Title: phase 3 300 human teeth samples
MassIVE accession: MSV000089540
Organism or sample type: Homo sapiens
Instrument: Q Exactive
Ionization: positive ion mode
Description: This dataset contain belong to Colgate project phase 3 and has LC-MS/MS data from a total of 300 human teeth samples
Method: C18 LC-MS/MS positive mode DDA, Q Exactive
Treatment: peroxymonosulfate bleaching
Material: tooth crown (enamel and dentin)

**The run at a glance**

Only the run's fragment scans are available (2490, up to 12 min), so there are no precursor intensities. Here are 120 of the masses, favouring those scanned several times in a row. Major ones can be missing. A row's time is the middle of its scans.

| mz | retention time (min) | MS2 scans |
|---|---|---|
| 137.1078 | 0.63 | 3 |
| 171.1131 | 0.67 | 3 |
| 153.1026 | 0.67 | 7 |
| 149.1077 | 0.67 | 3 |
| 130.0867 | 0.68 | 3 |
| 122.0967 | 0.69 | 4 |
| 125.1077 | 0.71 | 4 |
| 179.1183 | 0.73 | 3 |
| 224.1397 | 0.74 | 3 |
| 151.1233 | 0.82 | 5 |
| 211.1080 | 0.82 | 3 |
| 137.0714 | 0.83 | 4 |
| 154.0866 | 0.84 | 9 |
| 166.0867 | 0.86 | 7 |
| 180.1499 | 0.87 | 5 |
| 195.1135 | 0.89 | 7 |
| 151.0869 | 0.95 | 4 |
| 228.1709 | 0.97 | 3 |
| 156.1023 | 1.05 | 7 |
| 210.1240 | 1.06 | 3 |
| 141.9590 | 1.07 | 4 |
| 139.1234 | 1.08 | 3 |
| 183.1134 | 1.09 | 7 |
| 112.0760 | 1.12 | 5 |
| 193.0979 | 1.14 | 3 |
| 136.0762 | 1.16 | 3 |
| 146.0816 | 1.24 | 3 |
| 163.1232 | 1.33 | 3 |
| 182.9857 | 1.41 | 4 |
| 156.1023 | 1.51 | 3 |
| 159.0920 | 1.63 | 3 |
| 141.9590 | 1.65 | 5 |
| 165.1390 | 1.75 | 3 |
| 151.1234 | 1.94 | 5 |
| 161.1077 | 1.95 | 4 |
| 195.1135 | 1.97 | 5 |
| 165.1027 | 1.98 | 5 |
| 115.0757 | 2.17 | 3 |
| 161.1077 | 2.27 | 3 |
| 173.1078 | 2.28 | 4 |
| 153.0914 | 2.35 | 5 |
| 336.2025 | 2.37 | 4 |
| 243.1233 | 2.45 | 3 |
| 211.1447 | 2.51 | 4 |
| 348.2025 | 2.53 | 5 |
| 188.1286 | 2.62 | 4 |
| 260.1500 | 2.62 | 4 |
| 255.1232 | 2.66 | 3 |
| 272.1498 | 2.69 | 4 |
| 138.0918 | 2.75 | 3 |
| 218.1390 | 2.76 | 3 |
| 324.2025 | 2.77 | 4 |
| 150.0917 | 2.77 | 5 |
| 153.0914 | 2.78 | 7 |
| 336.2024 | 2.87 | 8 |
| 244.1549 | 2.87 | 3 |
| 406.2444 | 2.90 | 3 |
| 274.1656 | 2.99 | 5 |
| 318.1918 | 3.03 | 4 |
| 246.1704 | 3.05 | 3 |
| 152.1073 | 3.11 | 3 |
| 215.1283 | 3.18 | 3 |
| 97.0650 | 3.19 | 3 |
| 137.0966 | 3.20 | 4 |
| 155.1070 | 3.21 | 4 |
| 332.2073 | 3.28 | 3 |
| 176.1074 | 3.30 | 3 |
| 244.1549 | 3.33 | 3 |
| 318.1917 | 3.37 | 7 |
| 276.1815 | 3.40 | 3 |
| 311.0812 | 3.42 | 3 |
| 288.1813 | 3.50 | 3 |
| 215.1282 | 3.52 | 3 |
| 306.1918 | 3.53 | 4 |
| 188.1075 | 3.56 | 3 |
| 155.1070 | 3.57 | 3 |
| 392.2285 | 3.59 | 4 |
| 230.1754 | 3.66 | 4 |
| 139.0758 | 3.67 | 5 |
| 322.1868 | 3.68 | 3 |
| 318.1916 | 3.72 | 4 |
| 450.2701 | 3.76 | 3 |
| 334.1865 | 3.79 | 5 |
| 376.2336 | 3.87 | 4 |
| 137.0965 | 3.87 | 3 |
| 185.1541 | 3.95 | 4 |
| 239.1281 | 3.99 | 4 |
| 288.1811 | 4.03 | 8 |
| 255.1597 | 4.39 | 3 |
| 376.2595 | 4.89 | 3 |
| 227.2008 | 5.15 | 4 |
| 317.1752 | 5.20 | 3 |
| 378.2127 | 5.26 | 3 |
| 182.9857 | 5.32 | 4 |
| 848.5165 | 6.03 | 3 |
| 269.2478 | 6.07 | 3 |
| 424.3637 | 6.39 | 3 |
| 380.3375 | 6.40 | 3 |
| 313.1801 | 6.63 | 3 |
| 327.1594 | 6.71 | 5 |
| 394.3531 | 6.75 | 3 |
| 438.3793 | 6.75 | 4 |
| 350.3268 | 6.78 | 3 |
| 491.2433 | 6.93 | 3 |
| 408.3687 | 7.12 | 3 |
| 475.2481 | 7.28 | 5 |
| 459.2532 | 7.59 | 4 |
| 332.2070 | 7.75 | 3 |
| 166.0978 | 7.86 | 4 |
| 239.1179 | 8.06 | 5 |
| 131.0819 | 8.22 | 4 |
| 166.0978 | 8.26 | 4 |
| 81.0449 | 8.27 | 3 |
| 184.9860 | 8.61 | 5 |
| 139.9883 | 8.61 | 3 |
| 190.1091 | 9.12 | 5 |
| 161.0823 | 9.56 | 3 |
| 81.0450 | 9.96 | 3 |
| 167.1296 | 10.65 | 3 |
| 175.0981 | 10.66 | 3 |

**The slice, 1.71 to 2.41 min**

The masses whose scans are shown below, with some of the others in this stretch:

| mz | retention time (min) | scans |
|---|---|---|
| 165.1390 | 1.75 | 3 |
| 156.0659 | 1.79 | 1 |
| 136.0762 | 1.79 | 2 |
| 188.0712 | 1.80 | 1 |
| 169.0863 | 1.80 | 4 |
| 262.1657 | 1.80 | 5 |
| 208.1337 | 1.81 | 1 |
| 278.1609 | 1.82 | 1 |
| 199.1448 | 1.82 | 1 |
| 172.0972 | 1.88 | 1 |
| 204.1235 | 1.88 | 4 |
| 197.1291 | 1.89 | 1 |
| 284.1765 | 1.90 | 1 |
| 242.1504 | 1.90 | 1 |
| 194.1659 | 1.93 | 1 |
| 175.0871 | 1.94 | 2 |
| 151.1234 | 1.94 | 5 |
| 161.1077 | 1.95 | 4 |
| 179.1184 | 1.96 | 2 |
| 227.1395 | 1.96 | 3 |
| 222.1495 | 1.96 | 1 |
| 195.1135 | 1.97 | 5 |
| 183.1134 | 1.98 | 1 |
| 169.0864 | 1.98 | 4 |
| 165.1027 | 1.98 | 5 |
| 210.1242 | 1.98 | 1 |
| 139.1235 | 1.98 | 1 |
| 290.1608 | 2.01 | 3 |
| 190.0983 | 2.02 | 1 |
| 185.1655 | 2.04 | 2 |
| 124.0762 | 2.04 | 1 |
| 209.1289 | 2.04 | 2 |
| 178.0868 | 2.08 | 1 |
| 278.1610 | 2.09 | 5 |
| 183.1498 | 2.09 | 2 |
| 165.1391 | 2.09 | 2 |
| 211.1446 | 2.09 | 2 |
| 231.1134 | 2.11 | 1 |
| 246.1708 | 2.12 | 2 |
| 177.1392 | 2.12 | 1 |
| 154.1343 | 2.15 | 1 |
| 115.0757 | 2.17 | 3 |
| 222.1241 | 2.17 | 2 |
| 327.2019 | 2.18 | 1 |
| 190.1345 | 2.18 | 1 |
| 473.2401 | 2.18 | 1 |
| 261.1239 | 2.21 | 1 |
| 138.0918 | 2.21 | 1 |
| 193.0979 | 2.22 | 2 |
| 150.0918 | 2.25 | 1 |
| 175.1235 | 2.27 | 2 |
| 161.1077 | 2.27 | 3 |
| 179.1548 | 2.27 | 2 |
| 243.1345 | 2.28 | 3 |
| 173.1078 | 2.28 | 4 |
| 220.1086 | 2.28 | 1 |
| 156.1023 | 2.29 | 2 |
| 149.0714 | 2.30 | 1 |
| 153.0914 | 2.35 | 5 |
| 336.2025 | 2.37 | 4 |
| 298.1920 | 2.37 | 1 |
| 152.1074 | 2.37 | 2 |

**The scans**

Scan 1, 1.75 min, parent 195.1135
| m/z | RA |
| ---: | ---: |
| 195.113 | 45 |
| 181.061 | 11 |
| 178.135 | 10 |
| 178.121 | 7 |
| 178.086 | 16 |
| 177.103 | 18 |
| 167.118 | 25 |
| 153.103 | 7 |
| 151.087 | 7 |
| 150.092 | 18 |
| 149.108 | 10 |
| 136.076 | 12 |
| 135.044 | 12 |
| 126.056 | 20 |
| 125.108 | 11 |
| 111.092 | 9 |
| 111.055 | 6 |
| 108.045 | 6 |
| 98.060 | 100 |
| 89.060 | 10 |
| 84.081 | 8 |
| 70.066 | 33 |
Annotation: Ion formula probably C10H15N2O2+.
Peaks: 195.113 = precursor | 178.086 = C10H12NO2+ | 177.103 = C10H13N2O+ | 167.118 = C9H15N2O+ | 153.103 = C8H13N2O+ | 151.087 = C8H11N2O+ | 150.092 = C9H12NO+ | 149.108 = C9H13N2+ | 136.076 = C8H10NO+ | 135.044 = C8H7O2+ | 126.056 = C6H8NO2+ | 125.108 = C7H13N2+ | 111.092 = C6H11N2+ | 111.055 = C5H7N2O+ | 108.045 = C6H6NO+ | 98.060 = C5H8NO+ | 84.081 = C5H10N+ | 70.066 = C4H8N+

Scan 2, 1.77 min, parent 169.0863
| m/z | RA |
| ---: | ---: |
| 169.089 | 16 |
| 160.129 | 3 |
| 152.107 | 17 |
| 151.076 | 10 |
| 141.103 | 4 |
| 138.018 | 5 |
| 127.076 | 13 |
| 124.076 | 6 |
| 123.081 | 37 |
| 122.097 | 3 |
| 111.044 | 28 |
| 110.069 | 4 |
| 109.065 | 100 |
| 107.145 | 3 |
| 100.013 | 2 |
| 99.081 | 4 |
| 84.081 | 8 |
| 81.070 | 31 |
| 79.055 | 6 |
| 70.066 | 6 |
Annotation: Ion formula C9H13O3+; adduct and structure open.
Peaks: 151.076 = C9H11O2+ | 127.076 = C7H11O2+ | 111.044 = C6H7O2+ | 109.065 = C7H9O+ | 99.081 = C6H11O+ | 81.070 = C6H9+ | 79.055 = C6H7+

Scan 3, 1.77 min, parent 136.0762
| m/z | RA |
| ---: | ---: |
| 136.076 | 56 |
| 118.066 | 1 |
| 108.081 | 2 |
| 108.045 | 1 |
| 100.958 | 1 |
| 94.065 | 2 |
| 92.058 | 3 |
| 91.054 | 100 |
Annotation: Ion formula C8H10NO+; adduct and structure open.
Peaks: 136.076 = precursor | 91.054 = C7H7+

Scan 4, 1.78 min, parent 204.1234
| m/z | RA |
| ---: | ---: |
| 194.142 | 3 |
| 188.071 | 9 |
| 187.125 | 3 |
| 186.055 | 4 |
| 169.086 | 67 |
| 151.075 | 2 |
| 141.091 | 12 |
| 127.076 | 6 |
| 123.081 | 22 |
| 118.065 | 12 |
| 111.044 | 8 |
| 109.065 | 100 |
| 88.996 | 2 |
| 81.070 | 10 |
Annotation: Ion formula C9H18NO4+; adduct and structure open.
Peaks: 169.086 = C9H13O3+ | 141.091 = C8H13O2+ | 127.076 = C7H11O2+ | 111.044 = C6H7O2+ | 109.065 = C7H9O+ | 81.070 = C6H9+

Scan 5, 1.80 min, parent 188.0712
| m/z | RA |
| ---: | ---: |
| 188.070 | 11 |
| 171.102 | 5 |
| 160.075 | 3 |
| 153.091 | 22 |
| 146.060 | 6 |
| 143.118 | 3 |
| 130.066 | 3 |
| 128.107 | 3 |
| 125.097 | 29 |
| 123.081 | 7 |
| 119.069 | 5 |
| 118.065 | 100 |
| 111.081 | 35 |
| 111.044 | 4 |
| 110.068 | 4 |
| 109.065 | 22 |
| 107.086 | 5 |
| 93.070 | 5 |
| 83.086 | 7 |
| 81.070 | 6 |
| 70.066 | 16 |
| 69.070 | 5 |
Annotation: Ion formula C11H10NO2+; adduct and structure open.

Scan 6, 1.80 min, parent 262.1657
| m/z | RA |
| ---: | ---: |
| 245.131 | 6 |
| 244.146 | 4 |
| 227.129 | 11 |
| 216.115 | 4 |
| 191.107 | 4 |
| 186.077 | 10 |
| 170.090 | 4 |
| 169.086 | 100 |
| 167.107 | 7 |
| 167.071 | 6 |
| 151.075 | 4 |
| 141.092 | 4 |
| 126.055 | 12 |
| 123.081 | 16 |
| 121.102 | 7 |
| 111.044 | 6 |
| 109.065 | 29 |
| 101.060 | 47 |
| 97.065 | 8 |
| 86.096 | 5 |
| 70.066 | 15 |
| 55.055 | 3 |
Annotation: Ion C12H24NO5+, likely [M+NH4]+ of C12H20O5; structure open.
Peaks: 227.129 = C12H19O4+ | 191.107 = C12H15O2+ | 169.086 = C9H13O3+ | 167.107 = C10H15O2+ | 167.071 = C9H11O3+ | 151.075 = C9H11O2+ | 141.092 = C8H13O2+ | 121.102 = C9H13+ | 111.044 = C6H7O2+ | 109.065 = C7H9O+ | 101.060 = C5H9O2+ | 97.065 = C6H9O+

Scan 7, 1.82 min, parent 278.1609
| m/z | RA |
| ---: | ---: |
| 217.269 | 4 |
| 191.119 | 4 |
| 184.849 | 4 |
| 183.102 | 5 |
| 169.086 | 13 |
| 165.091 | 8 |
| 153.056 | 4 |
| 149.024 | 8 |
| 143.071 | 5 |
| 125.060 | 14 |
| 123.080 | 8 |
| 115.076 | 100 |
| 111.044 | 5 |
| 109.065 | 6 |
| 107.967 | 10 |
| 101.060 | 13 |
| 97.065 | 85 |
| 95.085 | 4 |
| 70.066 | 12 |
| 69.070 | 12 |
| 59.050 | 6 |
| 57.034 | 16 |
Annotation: Ion C12H24NO6+, likely [M+NH4]+ of C12H20O6; structure open.
Peaks: 183.102 = C10H15O3+ | 169.086 = C9H13O3+ | 165.091 = C10H13O2+ | 149.024 = C8H5O3+ | 143.071 = C7H11O3+ | 125.060 = C7H9O2+ | 115.076 = C6H11O2+ | 111.044 = C6H7O2+ | 109.065 = C7H9O+ | 101.060 = C5H9O2+ | 97.065 = C6H9O+ | 69.070 = C5H9+ | 59.050 = C3H7O+ | 57.034 = C3H5O+

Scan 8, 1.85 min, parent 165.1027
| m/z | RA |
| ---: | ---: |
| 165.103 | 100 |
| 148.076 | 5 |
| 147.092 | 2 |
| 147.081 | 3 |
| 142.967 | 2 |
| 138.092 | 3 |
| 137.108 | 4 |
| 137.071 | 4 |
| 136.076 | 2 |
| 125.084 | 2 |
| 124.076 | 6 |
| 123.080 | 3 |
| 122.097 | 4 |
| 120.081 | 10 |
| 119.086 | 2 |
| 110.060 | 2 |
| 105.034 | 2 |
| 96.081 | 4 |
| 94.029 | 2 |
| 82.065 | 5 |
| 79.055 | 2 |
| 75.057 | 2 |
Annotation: Ion formula C9H13N2O+; adduct and structure open.
Peaks: 165.103 = precursor | 148.076 = C9H10NO+ | 147.092 = C9H11N2+ | 138.092 = C8H12NO+ | 137.108 = C8H13N2+ | 137.071 = C7H9N2O+ | 136.076 = C8H10NO+ | 124.076 = C7H10NO+ | 122.097 = C8H12N+ | 120.081 = C8H10N+ | 110.060 = C6H8NO+ | 105.034 = C7H5O+ | 96.081 = C6H10N+ | 94.029 = C5H4NO+ | 82.065 = C5H8N+ | 79.055 = C6H7+

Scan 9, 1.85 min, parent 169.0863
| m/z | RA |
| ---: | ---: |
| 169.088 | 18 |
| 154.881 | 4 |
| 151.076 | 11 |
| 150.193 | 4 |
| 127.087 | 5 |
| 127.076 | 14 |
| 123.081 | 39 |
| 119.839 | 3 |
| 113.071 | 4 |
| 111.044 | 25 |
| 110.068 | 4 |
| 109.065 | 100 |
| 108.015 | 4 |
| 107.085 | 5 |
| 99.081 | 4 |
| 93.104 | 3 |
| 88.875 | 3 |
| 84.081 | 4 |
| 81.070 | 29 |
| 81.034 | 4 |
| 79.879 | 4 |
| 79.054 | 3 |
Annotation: Ion formula C9H13O3+; adduct and structure open.
Peaks: 169.088 = precursor | 151.076 = C9H11O2+ | 127.076 = C7H11O2+ | 111.044 = C6H7O2+ | 109.065 = C7H9O+ | 107.085 = C8H11+ | 81.070 = C6H9+

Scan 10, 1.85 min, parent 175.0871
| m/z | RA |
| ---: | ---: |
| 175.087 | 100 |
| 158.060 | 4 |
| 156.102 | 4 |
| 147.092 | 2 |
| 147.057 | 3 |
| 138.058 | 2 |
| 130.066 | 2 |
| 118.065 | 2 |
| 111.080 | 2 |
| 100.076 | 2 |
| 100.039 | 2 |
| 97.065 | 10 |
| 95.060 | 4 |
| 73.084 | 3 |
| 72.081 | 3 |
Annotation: Ion formula probably C10H11N2O+.
Peaks: 175.087 = precursor | 158.060 = C10H8NO+ | 147.092 = C9H11N2+ | 147.057 = C8H7N2O+ | 130.066 = C9H8N+ | 118.065 = C8H8N+ | 97.065 = C6H9O+ | 95.060 = C5H7N2+

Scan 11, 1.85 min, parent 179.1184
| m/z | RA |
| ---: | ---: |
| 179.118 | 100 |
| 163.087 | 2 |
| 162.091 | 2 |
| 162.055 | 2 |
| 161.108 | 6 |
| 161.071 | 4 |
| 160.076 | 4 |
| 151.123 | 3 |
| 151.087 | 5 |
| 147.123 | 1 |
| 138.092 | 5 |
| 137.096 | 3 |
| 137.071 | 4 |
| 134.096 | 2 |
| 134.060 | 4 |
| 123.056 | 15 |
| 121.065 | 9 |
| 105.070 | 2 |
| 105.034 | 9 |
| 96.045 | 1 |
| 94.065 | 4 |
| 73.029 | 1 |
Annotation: Ion formula C10H15N2O+; adduct and structure open.
Peaks: 179.118 = precursor | 163.087 = C9H11N2O+ | 162.091 = C10H12NO+ | 161.108 = C10H13N2+ | 151.123 = C9H15N2+ | 151.087 = C8H11N2O+ | 138.092 = C8H12NO+ | 137.096 = C9H13O+ | 137.071 = C7H9N2O+ | 134.096 = C9H12N+ | 134.060 = C8H8NO+ | 123.056 = C6H7N2O+ | 121.065 = C8H9O+ | 105.070 = C8H9+ | 105.034 = C7H5O+ | 96.045 = C5H6NO+ | 94.065 = C6H8N+

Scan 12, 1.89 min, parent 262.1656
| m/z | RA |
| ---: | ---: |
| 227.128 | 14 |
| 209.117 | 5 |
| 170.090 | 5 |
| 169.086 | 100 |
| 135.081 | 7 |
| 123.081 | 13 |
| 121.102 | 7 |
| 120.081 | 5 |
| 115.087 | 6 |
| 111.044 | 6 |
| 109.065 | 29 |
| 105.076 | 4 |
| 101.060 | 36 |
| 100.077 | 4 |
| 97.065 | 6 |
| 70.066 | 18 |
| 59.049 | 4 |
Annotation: Ion C12H24NO5+, likely [M+NH4]+ of C12H20O5; structure open.
Peaks: 227.128 = C12H19O4+ | 209.117 = C12H17O3+ | 169.086 = C9H13O3+ | 135.081 = C9H11O+ | 121.102 = C9H13+ | 111.044 = C6H7O2+ | 109.065 = C7H9O+ | 101.060 = C5H9O2+ | 97.065 = C6H9O+ | 59.049 = C3H7O+

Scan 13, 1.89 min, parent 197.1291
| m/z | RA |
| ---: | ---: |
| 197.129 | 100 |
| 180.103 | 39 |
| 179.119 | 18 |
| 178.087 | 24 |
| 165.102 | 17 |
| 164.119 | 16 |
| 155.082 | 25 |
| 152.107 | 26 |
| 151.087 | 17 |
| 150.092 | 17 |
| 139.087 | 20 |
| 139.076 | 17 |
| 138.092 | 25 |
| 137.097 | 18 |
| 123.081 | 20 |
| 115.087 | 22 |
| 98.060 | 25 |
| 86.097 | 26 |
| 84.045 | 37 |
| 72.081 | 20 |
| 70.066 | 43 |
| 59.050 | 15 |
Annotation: Ion formula C10H17N2O2+; adduct and structure open.
Peaks: 197.129 = precursor | 180.103 = C10H14NO2+ | 179.119 = C10H15N2O+ | 165.102 = C9H13N2O+ | 155.082 = C7H11N2O2+ | 152.107 = C9H14NO+ | 151.087 = C8H11N2O+ | 150.092 = C9H12NO+ | 139.087 = C7H11N2O+ | 139.076 = C8H11O2+ | 138.092 = C8H12NO+ | 137.097 = C9H13O+ | 115.087 = C5H11N2O+ | 98.060 = C5H8NO+ | 86.097 = C5H12N+ | 84.045 = C4H6NO+ | 72.081 = C4H10N+ | 70.066 = C4H8N+ | 59.050 = C3H7O+

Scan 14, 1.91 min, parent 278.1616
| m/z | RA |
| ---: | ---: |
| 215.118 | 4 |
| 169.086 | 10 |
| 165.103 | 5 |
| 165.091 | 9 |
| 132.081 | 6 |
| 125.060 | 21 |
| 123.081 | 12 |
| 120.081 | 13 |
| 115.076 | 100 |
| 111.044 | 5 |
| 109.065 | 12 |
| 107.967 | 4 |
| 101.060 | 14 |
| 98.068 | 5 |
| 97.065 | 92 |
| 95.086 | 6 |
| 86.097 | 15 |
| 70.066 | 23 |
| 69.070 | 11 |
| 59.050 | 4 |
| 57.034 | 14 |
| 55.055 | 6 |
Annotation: Ion formula C12H24NO6+; adduct and structure open.
Peaks: 169.086 = C9H13O3+ | 165.091 = C10H13O2+ | 125.060 = C7H9O2+ | 115.076 = C6H11O2+ | 111.044 = C6H7O2+ | 109.065 = C7H9O+ | 101.060 = C5H9O2+ | 97.065 = C6H9O+ | 95.086 = C7H11+ | 69.070 = C5H9+ | 59.050 = C3H7O+ | 57.034 = C3H5O+ | 55.055 = C4H7+

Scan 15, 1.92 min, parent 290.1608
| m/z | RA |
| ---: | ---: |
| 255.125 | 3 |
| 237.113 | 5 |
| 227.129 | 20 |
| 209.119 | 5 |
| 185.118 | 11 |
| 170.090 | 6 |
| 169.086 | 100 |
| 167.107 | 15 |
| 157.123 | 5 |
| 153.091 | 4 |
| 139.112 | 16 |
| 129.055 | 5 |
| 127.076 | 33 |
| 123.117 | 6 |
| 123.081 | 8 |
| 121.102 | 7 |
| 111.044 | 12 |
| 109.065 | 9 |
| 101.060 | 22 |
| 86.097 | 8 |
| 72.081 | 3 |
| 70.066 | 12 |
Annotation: Ion C13H24NO6+, likely [M+NH4]+ of C13H20O6; structure open.
Peaks: 237.113 = C13H17O4+ | 227.129 = C12H19O4+ | 209.119 = C12H17O3+ | 185.118 = C10H17O3+ | 169.086 = C9H13O3+ | 167.107 = C10H15O2+ | 157.123 = C9H17O2+ | 139.112 = C9H15O+ | 129.055 = C6H9O3+ | 127.076 = C7H11O2+ | 123.117 = C9H15+ | 121.102 = C9H13+ | 111.044 = C6H7O2+ | 109.065 = C7H9O+ | 101.060 = C5H9O2+
Possible structures for C13H20O6 [M+NH4]+ (probability): 5% 6,8-dioxotridecanedioic acid, O=C(O)CCCCC(=O)CC(=O)CCCCC(=O)O | 3% CCC1CC(=O)OC(C)CC(=O)OC(C)CC(=O)O1 | 3% CC(C)(CC(=O)CC(=O)CC(C)(C)C(=O)O)C(=O)O (in silico) | 89% other

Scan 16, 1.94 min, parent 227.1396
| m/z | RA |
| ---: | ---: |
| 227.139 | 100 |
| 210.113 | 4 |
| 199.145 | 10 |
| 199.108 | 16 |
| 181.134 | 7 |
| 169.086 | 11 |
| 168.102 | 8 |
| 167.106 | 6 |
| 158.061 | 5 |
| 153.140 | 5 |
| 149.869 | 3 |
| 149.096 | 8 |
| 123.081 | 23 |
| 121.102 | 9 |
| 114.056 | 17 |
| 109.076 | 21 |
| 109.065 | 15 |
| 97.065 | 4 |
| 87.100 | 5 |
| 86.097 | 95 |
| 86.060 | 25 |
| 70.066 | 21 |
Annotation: Ion C11H19N2O3+, likely [M+H]+ of C11H18N2O3; structure open.
Peaks: 227.139 = precursor | 210.113 = C11H16NO3+ | 199.145 = C10H19N2O2+ | 199.108 = C9H15N2O3+ | 181.134 = C10H17N2O+ | 169.086 = C9H13O3+ | 168.102 = C9H14NO2+ | 167.106 = C10H15O2+ | 153.140 = C9H17N2+ | 149.096 = C10H13O+ | 121.102 = C9H13+ | 114.056 = C5H8NO2+ | 109.076 = C6H9N2+ | 109.065 = C7H9O+ | 97.065 = C6H9O+ | 86.097 = C5H12N+ | 86.060 = C4H8NO+ | 70.066 = C4H8N+
Possible structures for C11H18N2O3 [M+H]+ (probability): 26% CC(C)CC1NC(=O)C2C(O)CCN2C1=O | 15% cyclo(L-Leu-L-4-Hyp), CC(C)CC1NC(=O)C2CC(O)CN2C1=O | 6% CCC(C)C1NC(=O)C2CC(O)CN2C1=O | 5% CCC(C)C1NC(=O)C2C(O)CCN2C1=O | 5% CC(C)CC1N=C(O)C2CCC(O)N2C1=O | 43% other

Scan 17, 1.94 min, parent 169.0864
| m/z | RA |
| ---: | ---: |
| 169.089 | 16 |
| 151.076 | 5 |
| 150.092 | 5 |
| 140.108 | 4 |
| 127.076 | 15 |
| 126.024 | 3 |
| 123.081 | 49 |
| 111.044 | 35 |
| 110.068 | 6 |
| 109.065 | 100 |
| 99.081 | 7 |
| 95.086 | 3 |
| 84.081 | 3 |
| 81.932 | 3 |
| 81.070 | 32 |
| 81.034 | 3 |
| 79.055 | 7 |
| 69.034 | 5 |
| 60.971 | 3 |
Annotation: Ion formula C9H13O3+; adduct and structure open.
Peaks: 151.076 = C9H11O2+ | 127.076 = C7H11O2+ | 111.044 = C6H7O2+ | 109.065 = C7H9O+ | 99.081 = C6H11O+ | 81.070 = C6H9+ | 79.055 = C6H7+ | 69.034 = C4H5O+

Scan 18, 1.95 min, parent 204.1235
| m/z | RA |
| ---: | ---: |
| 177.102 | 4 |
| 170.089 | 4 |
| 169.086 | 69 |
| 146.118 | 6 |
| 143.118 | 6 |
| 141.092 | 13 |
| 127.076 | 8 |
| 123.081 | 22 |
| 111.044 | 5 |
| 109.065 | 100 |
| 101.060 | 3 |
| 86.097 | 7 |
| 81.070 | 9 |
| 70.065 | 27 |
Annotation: Ion formula C9H18NO4+; adduct and structure open.
Peaks: 169.086 = C9H13O3+ | 141.092 = C8H13O2+ | 127.076 = C7H11O2+ | 111.044 = C6H7O2+ | 109.065 = C7H9O+ | 81.070 = C6H9+

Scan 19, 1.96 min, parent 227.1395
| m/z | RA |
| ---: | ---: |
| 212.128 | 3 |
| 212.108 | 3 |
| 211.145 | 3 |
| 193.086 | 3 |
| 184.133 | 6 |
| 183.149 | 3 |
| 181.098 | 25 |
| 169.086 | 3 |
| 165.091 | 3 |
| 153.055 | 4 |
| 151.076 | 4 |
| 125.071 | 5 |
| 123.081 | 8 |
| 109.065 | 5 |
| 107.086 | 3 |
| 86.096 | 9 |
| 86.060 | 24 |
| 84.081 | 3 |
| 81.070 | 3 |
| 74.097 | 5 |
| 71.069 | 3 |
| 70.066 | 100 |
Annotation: Ion C11H19N2O3+, likely [M+H]+ of C11H18N2O3; structure open.
Peaks: 184.133 = C10H18NO2+ | 181.098 = C9H13N2O2+ | 151.076 = C9H11O2+ | 125.071 = C6H9N2O+ | 109.065 = C7H9O+ | 86.096 = C5H12N+ | 86.060 = C4H8NO+ | 74.097 = C4H12N+ | 70.066 = C4H8N+

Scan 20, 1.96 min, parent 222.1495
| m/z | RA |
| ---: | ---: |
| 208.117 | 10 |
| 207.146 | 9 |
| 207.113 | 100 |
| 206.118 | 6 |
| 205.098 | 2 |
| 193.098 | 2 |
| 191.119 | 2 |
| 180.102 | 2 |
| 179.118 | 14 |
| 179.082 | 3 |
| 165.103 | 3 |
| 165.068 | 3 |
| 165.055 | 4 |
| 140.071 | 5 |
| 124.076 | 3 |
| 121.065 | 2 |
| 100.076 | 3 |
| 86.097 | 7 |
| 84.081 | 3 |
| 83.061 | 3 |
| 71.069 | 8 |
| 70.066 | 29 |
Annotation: Ion formula C13H20NO2+; adduct and structure open. A better scan would help confirm this. Much of the strong signal is not assigned to this ion.

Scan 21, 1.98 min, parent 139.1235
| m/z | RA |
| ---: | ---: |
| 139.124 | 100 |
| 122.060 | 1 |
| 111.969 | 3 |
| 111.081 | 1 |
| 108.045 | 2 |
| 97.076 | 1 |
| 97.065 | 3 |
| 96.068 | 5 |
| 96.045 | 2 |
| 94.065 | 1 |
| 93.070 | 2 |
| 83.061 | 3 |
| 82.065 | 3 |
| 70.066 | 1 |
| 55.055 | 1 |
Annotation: Ion C8H15N2+, likely [M+H]+ of C8H14N2; structure open.
Peaks: 139.124 = precursor | 97.076 = C5H9N2+ | 94.065 = C6H8N+ | 93.070 = C7H9+ | 83.061 = C4H7N2+ | 82.065 = C5H8N+ | 70.066 = C4H8N+ | 55.055 = C4H7+

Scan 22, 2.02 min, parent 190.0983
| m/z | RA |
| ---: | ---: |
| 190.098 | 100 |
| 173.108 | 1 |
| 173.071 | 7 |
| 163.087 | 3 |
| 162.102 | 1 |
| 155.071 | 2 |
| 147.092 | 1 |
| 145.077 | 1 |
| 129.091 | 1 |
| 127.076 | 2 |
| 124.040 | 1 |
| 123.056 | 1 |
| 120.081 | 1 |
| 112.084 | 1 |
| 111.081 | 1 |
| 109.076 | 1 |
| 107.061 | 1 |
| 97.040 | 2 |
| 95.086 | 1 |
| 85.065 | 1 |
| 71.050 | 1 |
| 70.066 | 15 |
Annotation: Ion formula probably C10H12N3O+.
Peaks: 190.098 = precursor | 173.071 = C10H9N2O+ | 163.087 = C9H11N2O+ | 162.102 = C9H12N3+ | 147.092 = C9H11N2+ | 145.077 = C9H9N2+ | 123.056 = C6H7N2O+ | 120.081 = C8H10N+ | 109.076 = C6H9N2+ | 107.061 = C6H7N2+ | 97.040 = C4H5N2O+ | 70.066 = C4H8N+

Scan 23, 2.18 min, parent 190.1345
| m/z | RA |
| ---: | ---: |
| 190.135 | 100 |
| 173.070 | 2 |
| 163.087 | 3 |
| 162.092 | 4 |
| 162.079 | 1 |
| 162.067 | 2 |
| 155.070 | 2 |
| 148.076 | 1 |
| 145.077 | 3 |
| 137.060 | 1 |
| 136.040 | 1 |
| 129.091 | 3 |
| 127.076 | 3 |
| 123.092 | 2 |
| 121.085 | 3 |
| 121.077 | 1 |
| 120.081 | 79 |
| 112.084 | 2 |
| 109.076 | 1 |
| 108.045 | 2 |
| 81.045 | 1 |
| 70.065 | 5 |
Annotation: Ion C11H16N3+, likely [M+H]+ of C11H15N3; structure open. A better scan would help confirm this.
Peaks: 190.135 = precursor | 120.081 = C8H10N+ | 70.065 = C4H8N+

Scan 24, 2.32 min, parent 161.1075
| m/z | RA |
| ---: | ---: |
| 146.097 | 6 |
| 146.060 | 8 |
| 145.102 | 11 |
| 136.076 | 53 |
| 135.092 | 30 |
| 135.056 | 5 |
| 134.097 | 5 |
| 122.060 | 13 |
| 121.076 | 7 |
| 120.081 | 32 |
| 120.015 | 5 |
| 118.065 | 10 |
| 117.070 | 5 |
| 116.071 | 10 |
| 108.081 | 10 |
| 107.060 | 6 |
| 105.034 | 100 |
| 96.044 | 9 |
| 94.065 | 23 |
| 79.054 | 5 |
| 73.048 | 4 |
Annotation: Ion formula probably C10H13N2+. A better scan would help confirm this. Much of the strong signal is not assigned to this ion.

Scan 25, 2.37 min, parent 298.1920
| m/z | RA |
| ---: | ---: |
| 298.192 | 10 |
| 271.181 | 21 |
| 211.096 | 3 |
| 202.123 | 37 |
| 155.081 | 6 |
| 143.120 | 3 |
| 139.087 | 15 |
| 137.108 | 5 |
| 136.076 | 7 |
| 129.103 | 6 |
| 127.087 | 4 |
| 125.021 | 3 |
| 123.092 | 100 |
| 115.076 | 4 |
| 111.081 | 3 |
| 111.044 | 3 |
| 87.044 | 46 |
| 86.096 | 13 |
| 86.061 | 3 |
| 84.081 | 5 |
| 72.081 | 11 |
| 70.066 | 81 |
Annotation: Ion formula probably C18H24N3O+.
Peaks: 298.192 = precursor | 271.181 = C17H23N2O+ | 202.123 = C13H16NO+ | 139.087 = C7H11N2O+ | 137.108 = C8H13N2+ | 136.076 = C8H10NO+ | 129.103 = C6H13N2O+ | 86.096 = C5H12N+ | 84.081 = C5H10N+ | 72.081 = C4H10N+ | 70.066 = C4H8N+

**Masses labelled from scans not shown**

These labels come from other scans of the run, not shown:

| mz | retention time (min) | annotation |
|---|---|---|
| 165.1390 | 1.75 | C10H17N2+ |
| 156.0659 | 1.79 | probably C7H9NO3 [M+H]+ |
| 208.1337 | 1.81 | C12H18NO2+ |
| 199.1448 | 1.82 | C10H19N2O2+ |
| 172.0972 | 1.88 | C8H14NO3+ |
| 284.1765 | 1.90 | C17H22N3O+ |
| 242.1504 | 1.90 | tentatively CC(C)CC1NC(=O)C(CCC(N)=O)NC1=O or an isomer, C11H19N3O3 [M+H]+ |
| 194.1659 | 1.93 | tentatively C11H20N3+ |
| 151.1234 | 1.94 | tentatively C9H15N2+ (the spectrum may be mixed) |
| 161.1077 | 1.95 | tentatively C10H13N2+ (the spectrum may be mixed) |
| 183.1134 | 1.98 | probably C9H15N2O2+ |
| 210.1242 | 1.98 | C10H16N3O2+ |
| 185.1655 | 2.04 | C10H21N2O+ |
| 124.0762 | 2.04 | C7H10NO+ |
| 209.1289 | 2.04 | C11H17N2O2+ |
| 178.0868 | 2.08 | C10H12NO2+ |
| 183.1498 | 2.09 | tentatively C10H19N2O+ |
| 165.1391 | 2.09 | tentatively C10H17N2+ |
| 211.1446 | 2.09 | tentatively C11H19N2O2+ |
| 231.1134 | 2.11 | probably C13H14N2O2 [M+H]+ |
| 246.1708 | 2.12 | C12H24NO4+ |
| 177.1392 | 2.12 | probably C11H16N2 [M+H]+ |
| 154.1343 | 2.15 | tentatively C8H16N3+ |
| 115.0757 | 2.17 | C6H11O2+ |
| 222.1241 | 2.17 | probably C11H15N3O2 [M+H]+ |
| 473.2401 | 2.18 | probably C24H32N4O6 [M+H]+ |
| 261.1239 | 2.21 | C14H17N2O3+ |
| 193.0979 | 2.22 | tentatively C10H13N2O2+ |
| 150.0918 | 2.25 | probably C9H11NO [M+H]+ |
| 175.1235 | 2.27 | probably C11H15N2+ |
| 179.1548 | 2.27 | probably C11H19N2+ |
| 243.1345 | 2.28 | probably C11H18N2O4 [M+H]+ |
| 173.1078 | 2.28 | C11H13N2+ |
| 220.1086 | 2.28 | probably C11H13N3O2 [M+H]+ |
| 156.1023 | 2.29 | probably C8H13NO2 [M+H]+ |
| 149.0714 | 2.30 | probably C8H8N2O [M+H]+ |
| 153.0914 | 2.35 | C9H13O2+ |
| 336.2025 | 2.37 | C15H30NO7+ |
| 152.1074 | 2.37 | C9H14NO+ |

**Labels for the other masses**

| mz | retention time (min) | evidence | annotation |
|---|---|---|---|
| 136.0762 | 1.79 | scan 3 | C8H10NO+ |
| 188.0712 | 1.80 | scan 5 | probably C11H10NO2+ |
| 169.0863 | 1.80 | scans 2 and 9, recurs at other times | C9H13O3+ (perhaps background, or a peak's tail) |
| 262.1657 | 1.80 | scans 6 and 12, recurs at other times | probably C12H20O5 [M+NH4]+ (perhaps background, or a peak's tail) |
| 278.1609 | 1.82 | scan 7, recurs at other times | probably C12H20O6 [M+NH4]+ (perhaps background, or a peak's tail) |
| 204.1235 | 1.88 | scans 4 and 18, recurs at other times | C9H18NO4+ (perhaps background, or a peak's tail) |
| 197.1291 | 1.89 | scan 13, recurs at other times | C10H17N2O2+ (perhaps background, or a peak's tail) |
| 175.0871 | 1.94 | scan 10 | tentatively C10H11N2O+ |
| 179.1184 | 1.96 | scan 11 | C10H15N2O+ |
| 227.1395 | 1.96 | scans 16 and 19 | probably C11H18N2O3 [M+H]+ |
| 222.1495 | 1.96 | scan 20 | probably C13H20NO2+ (the spectrum may be mixed) |
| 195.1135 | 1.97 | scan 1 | tentatively C10H15N2O2+ |
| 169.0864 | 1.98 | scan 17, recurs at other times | C9H13O3+ (perhaps background, or a peak's tail) |
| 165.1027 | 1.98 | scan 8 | C9H13N2O+ |
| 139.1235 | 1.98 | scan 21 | probably C8H14N2 [M+H]+ |
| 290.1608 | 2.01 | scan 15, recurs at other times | probably C13H20O6 [M+NH4]+ (perhaps background, or a peak's tail) |
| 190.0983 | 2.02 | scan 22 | tentatively C10H12N3O+ |
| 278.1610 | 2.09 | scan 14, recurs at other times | C12H24NO6+ (perhaps background, or a peak's tail) |
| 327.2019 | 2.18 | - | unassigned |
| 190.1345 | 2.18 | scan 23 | probably C11H15N3 [M+H]+ |
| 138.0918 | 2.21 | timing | probably [M+H-H2O]+ of the molecule that gives 156.1023 (C8H13NO2) |
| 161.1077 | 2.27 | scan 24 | tentatively C10H13N2+ (the spectrum may be mixed) |
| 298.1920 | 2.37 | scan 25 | tentatively C18H24N3O+ |

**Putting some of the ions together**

- At 2.29 min, 2 masses probably come from one molecule, C8H13NO2: 156.1023 [M+H]+ and 138.0918 [M+H-H2O]+.